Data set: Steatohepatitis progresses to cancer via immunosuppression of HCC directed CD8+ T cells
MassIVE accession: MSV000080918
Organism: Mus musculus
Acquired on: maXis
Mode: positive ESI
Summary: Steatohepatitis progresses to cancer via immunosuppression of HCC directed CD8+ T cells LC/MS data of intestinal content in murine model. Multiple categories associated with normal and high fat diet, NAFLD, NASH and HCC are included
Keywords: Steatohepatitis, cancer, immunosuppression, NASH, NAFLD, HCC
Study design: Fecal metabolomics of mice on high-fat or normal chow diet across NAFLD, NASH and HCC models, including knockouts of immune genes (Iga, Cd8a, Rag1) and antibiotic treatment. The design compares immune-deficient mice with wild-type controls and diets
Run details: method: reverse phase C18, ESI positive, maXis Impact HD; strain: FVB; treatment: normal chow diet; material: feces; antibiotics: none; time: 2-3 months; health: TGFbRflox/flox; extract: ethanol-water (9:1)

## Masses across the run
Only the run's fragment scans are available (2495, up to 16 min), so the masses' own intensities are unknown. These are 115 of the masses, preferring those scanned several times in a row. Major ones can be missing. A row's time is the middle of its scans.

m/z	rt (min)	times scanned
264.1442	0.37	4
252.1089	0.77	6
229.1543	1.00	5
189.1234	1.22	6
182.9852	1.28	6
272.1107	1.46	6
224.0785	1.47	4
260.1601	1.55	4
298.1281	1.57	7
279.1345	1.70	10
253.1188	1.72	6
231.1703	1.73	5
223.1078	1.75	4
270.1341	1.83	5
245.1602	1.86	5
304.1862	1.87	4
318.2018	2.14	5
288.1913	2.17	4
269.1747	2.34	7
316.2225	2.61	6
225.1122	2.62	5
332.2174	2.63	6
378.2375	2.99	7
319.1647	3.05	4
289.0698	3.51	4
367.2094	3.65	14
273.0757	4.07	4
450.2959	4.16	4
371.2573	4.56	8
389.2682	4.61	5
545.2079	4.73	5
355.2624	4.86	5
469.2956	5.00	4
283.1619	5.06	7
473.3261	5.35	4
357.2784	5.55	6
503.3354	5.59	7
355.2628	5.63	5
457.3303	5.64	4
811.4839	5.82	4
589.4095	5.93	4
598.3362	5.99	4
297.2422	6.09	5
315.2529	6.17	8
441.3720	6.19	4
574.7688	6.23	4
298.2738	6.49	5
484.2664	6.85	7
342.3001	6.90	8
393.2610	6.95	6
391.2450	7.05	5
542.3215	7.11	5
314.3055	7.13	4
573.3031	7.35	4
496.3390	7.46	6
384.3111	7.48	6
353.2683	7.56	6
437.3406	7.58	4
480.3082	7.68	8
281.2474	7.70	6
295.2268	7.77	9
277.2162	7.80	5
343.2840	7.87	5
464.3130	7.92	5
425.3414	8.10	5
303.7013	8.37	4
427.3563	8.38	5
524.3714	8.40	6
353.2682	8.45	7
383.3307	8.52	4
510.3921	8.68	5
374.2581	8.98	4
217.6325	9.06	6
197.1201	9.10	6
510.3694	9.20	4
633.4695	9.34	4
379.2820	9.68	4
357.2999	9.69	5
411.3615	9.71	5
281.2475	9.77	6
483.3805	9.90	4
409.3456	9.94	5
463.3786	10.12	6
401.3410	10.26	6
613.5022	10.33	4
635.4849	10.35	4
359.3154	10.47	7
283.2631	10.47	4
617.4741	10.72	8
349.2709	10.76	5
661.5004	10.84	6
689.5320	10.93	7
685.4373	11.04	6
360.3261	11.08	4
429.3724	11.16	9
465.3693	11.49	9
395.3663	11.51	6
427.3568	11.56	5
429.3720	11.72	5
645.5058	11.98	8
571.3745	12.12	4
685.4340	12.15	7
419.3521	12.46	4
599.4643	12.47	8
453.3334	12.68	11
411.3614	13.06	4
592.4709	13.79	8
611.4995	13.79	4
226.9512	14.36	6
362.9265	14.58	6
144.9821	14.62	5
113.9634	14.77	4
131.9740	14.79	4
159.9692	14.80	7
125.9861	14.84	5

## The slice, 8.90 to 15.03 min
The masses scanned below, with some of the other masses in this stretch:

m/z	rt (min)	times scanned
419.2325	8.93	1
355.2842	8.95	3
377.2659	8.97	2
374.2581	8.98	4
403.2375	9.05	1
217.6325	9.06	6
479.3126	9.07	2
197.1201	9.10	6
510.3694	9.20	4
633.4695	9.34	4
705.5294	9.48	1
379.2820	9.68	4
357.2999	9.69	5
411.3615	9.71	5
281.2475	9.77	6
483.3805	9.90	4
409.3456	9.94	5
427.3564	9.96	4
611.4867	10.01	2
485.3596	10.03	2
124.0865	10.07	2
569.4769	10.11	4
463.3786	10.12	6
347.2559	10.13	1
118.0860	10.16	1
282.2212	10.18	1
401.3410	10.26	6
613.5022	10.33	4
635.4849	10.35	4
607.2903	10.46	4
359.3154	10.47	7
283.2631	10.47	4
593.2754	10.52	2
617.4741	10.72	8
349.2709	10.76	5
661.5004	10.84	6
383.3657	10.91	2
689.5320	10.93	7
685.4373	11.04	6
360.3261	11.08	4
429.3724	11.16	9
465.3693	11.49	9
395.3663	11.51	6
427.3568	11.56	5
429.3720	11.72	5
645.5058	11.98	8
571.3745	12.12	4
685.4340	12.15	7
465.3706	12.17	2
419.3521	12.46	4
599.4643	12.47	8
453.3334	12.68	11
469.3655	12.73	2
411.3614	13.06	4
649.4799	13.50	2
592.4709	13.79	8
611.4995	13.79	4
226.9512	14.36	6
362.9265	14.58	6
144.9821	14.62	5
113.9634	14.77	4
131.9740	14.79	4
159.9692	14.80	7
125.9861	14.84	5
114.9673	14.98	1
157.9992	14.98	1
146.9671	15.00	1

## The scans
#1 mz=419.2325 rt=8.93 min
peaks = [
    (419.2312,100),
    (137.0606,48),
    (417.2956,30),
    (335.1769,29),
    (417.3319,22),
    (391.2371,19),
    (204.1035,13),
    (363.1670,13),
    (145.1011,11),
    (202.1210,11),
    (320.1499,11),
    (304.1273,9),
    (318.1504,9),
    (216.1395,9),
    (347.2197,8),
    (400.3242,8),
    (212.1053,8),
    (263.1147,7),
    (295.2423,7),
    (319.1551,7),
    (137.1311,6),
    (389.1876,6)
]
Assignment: Precursor loses CO to 391.2371. Fragments with one fitting formula: 145.1011 C11H13+. No confident formula. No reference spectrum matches.

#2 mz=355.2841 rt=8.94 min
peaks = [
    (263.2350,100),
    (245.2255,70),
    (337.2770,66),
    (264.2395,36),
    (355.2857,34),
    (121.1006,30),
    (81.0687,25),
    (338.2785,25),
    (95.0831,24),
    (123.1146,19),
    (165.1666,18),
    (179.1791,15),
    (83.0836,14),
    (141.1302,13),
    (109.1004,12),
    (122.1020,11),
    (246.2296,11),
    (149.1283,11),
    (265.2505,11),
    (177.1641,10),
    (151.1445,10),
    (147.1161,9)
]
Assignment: Composition C21H39O4+; not identified further.

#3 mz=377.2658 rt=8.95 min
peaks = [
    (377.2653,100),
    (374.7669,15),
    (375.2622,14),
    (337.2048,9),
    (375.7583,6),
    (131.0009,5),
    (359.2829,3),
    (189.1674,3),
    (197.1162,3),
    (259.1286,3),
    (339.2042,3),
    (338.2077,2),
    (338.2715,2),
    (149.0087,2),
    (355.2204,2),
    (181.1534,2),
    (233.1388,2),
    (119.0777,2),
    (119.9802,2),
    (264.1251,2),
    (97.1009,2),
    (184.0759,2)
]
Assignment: Composition C21H38NaO4+; not identified further. This ion alone may not settle the call.

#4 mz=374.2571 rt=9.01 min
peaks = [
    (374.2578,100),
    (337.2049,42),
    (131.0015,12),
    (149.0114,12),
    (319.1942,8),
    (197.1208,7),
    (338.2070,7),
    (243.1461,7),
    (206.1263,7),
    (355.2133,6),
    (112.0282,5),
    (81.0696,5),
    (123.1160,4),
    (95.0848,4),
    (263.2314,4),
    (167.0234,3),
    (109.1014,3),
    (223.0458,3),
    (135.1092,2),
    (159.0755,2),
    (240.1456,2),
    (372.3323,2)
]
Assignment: Fragments with one fitting formula: 123.1160 C9H15+, 109.1014 C8H13+, 95.0848 C7H11+, 81.0696 C6H9+. No confident formula. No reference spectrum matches.

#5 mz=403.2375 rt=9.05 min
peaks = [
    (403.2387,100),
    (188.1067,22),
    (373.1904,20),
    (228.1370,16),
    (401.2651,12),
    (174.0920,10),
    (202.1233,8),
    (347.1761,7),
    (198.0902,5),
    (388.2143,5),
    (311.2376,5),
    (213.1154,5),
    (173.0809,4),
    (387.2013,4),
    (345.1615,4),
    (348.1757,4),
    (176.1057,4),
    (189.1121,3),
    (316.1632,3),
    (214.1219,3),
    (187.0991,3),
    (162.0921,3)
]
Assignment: Best ion formula, uncertain: C26H31N2O2+. A better scan would help confirm this.
Peak assignments: 403.2387: C26H31N2O2+ precursor; 388.2143: C25H28N2O2+•; 373.1904: C24H25N2O2+ (loss of C2H6); 228.1370: C15H18NO+ (loss of C11H13NO); 214.1219: C14H16NO+ (loss of C12H15NO); 198.0902: C13H12NO+; 188.1067: C12H14NO+; 187.0991: C12H13NO+•; 176.1057: C11H14NO+

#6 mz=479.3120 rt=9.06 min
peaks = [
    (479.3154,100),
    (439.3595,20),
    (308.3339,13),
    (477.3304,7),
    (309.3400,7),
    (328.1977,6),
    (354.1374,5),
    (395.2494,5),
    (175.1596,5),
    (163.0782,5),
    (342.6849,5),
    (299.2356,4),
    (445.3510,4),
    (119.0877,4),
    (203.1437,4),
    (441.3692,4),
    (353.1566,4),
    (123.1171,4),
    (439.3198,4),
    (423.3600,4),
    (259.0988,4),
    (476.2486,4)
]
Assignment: Fragments with one fitting formula: 123.1171 C9H15+. No confident formula. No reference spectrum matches.

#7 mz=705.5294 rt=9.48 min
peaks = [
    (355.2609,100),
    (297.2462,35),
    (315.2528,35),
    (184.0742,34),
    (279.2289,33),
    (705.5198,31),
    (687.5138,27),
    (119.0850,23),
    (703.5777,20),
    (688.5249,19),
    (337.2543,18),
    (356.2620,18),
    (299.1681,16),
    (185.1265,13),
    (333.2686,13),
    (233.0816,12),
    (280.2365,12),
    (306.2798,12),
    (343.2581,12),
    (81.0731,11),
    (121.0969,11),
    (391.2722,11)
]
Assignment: Fragments with one fitting formula: 121.0969 C4H13N2O2+, 119.0850 C9H11+. No confident formula. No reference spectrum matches.

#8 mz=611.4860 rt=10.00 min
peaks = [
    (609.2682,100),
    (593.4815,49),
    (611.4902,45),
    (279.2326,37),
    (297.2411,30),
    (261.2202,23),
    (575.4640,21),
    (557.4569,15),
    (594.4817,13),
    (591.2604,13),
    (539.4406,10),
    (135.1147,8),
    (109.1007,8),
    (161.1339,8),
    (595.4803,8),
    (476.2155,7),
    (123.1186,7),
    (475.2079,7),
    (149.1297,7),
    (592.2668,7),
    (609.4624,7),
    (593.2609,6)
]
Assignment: Best ion formula, uncertain: C36H67O7+. A better scan would help confirm this.

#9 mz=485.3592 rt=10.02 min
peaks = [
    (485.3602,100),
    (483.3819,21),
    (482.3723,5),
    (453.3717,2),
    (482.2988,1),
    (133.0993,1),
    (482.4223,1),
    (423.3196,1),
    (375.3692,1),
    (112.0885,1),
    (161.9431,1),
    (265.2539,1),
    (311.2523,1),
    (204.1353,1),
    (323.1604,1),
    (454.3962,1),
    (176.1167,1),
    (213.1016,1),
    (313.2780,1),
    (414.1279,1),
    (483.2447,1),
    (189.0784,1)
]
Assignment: Best ion formula, uncertain: C29H50NaO4+. This ion alone may not settle the call.

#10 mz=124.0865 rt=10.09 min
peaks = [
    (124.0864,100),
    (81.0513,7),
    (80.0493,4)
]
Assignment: Best ion formula, uncertain: C6H10N3+. A better scan would help confirm this.

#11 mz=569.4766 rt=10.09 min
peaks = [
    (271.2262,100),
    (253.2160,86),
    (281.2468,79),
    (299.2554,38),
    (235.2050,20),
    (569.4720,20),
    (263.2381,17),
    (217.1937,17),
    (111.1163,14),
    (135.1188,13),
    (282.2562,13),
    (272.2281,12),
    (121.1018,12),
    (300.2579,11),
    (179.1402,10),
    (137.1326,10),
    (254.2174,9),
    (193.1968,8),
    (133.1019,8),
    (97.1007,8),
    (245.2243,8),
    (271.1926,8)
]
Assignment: Best ion formula, uncertain: C34H65O6+.
Peak assignments: 569.4720: C34H65O6+ precursor; 281.2468: C18H33O2+; 271.2262: C16H31O3+; 253.2160: C16H29O2+; 235.2050: C16H27O+; 217.1937: C16H25+; 137.1326: C10H17+; 121.1018: C9H13+; 111.1163: C8H15+; 97.1007: C7H13+

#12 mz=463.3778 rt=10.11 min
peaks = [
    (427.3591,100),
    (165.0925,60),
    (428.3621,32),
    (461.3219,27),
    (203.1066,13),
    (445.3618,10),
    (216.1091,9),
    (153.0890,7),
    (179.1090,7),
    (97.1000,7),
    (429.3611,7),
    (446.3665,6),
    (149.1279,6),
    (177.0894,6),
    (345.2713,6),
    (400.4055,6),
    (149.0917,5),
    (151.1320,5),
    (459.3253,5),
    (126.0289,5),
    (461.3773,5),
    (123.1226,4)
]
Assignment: Likely formula C29H50O4 ([M+H]+, ion C29H51O4+).

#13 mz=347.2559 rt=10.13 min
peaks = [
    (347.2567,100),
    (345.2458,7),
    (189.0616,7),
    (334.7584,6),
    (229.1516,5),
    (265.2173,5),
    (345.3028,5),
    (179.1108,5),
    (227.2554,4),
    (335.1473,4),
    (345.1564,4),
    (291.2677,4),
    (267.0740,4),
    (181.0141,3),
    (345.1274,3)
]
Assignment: Best ion formula, uncertain: C20H36NaO3+. A better scan would help confirm this.

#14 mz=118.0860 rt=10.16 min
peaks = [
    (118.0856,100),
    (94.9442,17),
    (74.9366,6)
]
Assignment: Best ion formula, uncertain: C5H12NO2+.

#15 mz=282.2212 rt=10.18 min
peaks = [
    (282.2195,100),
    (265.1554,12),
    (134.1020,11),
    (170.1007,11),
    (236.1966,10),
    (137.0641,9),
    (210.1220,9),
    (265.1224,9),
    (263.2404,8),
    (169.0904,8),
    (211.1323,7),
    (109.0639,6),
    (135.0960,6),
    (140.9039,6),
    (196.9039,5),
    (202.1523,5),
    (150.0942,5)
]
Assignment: Best ion formula, uncertain: C20H28N+. A better scan would help confirm this.

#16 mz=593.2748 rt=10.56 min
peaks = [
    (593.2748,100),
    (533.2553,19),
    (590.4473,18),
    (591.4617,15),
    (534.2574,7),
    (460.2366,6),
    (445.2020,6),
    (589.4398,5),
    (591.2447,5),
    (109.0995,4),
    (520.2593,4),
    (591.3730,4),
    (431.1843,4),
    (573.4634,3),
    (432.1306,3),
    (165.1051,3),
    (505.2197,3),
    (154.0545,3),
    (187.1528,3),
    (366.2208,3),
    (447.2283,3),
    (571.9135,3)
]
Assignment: Best ion formula, uncertain: C35H37N4O5+. A better scan would help confirm this.

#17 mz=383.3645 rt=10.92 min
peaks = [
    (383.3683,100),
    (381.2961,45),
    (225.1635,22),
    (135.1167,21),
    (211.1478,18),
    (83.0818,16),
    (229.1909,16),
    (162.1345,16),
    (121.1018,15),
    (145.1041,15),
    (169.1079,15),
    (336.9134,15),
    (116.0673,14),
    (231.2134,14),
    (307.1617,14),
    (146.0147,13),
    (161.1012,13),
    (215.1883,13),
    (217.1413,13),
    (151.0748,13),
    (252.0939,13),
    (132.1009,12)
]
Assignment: Fragments with one fitting formula: 169.1079 C7H13N4O+, 135.1167 C10H15+. No confident formula. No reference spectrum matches.

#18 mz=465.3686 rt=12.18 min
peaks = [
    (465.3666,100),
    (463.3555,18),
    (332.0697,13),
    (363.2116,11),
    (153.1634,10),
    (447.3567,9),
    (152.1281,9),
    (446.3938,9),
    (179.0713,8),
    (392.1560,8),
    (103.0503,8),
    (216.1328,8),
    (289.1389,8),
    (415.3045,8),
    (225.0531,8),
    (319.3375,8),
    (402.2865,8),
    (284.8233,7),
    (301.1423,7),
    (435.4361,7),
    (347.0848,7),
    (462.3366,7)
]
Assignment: Precursor loses H2O to 447.3567. Fragments with one fitting formula: 153.1634 C11H21+, 103.0503 C3H7N2O2+. No confident formula. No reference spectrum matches.

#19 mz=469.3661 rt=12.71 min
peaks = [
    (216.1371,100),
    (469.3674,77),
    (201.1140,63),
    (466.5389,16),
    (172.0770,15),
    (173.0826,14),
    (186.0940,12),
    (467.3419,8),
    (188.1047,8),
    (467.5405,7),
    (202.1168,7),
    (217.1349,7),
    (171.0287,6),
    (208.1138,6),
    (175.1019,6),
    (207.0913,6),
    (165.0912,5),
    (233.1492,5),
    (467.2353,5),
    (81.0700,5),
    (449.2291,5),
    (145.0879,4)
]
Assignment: Fragments with one fitting formula: 171.0287 C7H7O5+, 165.0912 C10H13O2+. No confident formula. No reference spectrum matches.

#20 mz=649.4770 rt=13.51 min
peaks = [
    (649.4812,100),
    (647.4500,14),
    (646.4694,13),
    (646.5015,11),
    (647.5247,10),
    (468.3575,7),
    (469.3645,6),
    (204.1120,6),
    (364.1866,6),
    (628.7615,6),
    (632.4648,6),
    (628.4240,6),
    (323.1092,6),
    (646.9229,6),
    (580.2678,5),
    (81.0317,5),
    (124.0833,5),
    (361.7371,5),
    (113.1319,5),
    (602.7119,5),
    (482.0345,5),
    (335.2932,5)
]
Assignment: Fragments with one fitting formula: 113.1319 C8H17+. No confident formula. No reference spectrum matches.

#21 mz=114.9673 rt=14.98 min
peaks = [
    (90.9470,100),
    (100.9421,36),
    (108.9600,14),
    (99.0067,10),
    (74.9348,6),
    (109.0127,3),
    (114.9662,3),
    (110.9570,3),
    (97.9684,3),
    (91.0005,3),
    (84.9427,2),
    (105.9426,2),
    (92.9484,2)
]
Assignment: Reads as inorganic or metal-containing ion.

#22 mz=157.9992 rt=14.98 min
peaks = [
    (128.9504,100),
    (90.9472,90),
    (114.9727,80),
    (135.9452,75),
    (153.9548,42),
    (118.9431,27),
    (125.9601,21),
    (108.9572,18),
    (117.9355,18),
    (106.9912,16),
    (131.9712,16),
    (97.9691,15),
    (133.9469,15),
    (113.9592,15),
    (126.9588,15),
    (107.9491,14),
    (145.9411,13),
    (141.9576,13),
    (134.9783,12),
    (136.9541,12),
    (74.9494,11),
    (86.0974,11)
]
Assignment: Reads as inorganic or metal-containing ion.

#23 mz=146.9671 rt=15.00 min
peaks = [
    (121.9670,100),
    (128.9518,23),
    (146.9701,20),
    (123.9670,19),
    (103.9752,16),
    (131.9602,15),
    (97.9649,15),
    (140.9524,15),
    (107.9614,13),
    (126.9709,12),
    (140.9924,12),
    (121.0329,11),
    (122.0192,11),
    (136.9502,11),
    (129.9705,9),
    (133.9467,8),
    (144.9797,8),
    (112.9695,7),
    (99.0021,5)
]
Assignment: Reads as inorganic or metal-containing ion.

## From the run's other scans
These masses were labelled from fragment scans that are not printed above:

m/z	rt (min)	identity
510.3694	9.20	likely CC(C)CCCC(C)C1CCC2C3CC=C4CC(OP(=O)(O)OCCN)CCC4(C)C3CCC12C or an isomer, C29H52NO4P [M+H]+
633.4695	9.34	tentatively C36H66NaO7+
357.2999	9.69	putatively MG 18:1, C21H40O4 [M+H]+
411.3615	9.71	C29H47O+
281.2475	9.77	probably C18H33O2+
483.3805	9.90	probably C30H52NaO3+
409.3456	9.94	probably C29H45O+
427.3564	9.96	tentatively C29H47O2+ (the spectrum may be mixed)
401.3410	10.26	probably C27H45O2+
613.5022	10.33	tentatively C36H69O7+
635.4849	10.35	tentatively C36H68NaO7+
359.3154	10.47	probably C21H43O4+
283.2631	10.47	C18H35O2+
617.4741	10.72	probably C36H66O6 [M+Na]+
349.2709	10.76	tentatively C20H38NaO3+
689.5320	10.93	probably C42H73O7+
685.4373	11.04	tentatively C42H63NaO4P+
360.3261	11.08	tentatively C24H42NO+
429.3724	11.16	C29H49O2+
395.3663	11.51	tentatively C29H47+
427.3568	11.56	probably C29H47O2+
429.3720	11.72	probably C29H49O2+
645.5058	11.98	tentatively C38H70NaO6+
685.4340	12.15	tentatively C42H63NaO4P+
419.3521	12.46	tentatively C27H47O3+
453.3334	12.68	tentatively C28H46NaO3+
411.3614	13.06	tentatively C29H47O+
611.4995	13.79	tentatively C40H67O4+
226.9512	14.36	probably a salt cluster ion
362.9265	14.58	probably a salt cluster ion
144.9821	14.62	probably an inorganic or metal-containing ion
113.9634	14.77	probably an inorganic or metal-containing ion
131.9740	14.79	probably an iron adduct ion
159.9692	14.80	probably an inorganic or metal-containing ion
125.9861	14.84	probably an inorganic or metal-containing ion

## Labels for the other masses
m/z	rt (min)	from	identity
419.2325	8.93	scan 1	unknown
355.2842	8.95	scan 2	probably C21H39O4+
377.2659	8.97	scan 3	probably C21H38NaO4+
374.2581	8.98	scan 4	unknown
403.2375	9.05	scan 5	tentatively C26H31N2O2+
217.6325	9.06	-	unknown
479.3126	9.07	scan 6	unknown
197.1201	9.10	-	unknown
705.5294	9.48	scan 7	unknown
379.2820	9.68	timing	probably [M+Na]+ of the molecule that gives 357.2999 (putatively MG 18:1)
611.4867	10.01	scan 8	tentatively C36H67O7+
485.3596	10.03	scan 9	tentatively C29H50NaO4+
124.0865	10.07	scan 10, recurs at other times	tentatively C6H10N3+ (perhaps background, or a peak's tail)
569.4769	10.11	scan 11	tentatively C34H65O6+
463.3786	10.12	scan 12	probably C29H50O4 [M+H]+
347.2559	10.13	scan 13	tentatively C20H36NaO3+
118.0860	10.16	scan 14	tentatively C5H12NO2+
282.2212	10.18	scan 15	tentatively C20H28N+
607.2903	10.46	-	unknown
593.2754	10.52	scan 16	tentatively C35H37N4O5+
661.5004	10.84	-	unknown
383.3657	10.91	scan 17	unknown
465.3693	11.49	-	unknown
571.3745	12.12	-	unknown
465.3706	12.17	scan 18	unknown
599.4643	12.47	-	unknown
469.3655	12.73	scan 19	unknown
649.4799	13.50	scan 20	unknown
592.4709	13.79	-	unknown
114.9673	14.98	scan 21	probably an inorganic or metal-containing ion
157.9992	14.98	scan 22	probably an inorganic or metal-containing ion
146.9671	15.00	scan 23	probably an inorganic or metal-containing ion

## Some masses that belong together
- At 9.69 min, 2 masses probably come from one molecule, putatively MG 18:1 (C21H40O4): 357.2999 [M+H]+ and 379.2820 [M+Na]+.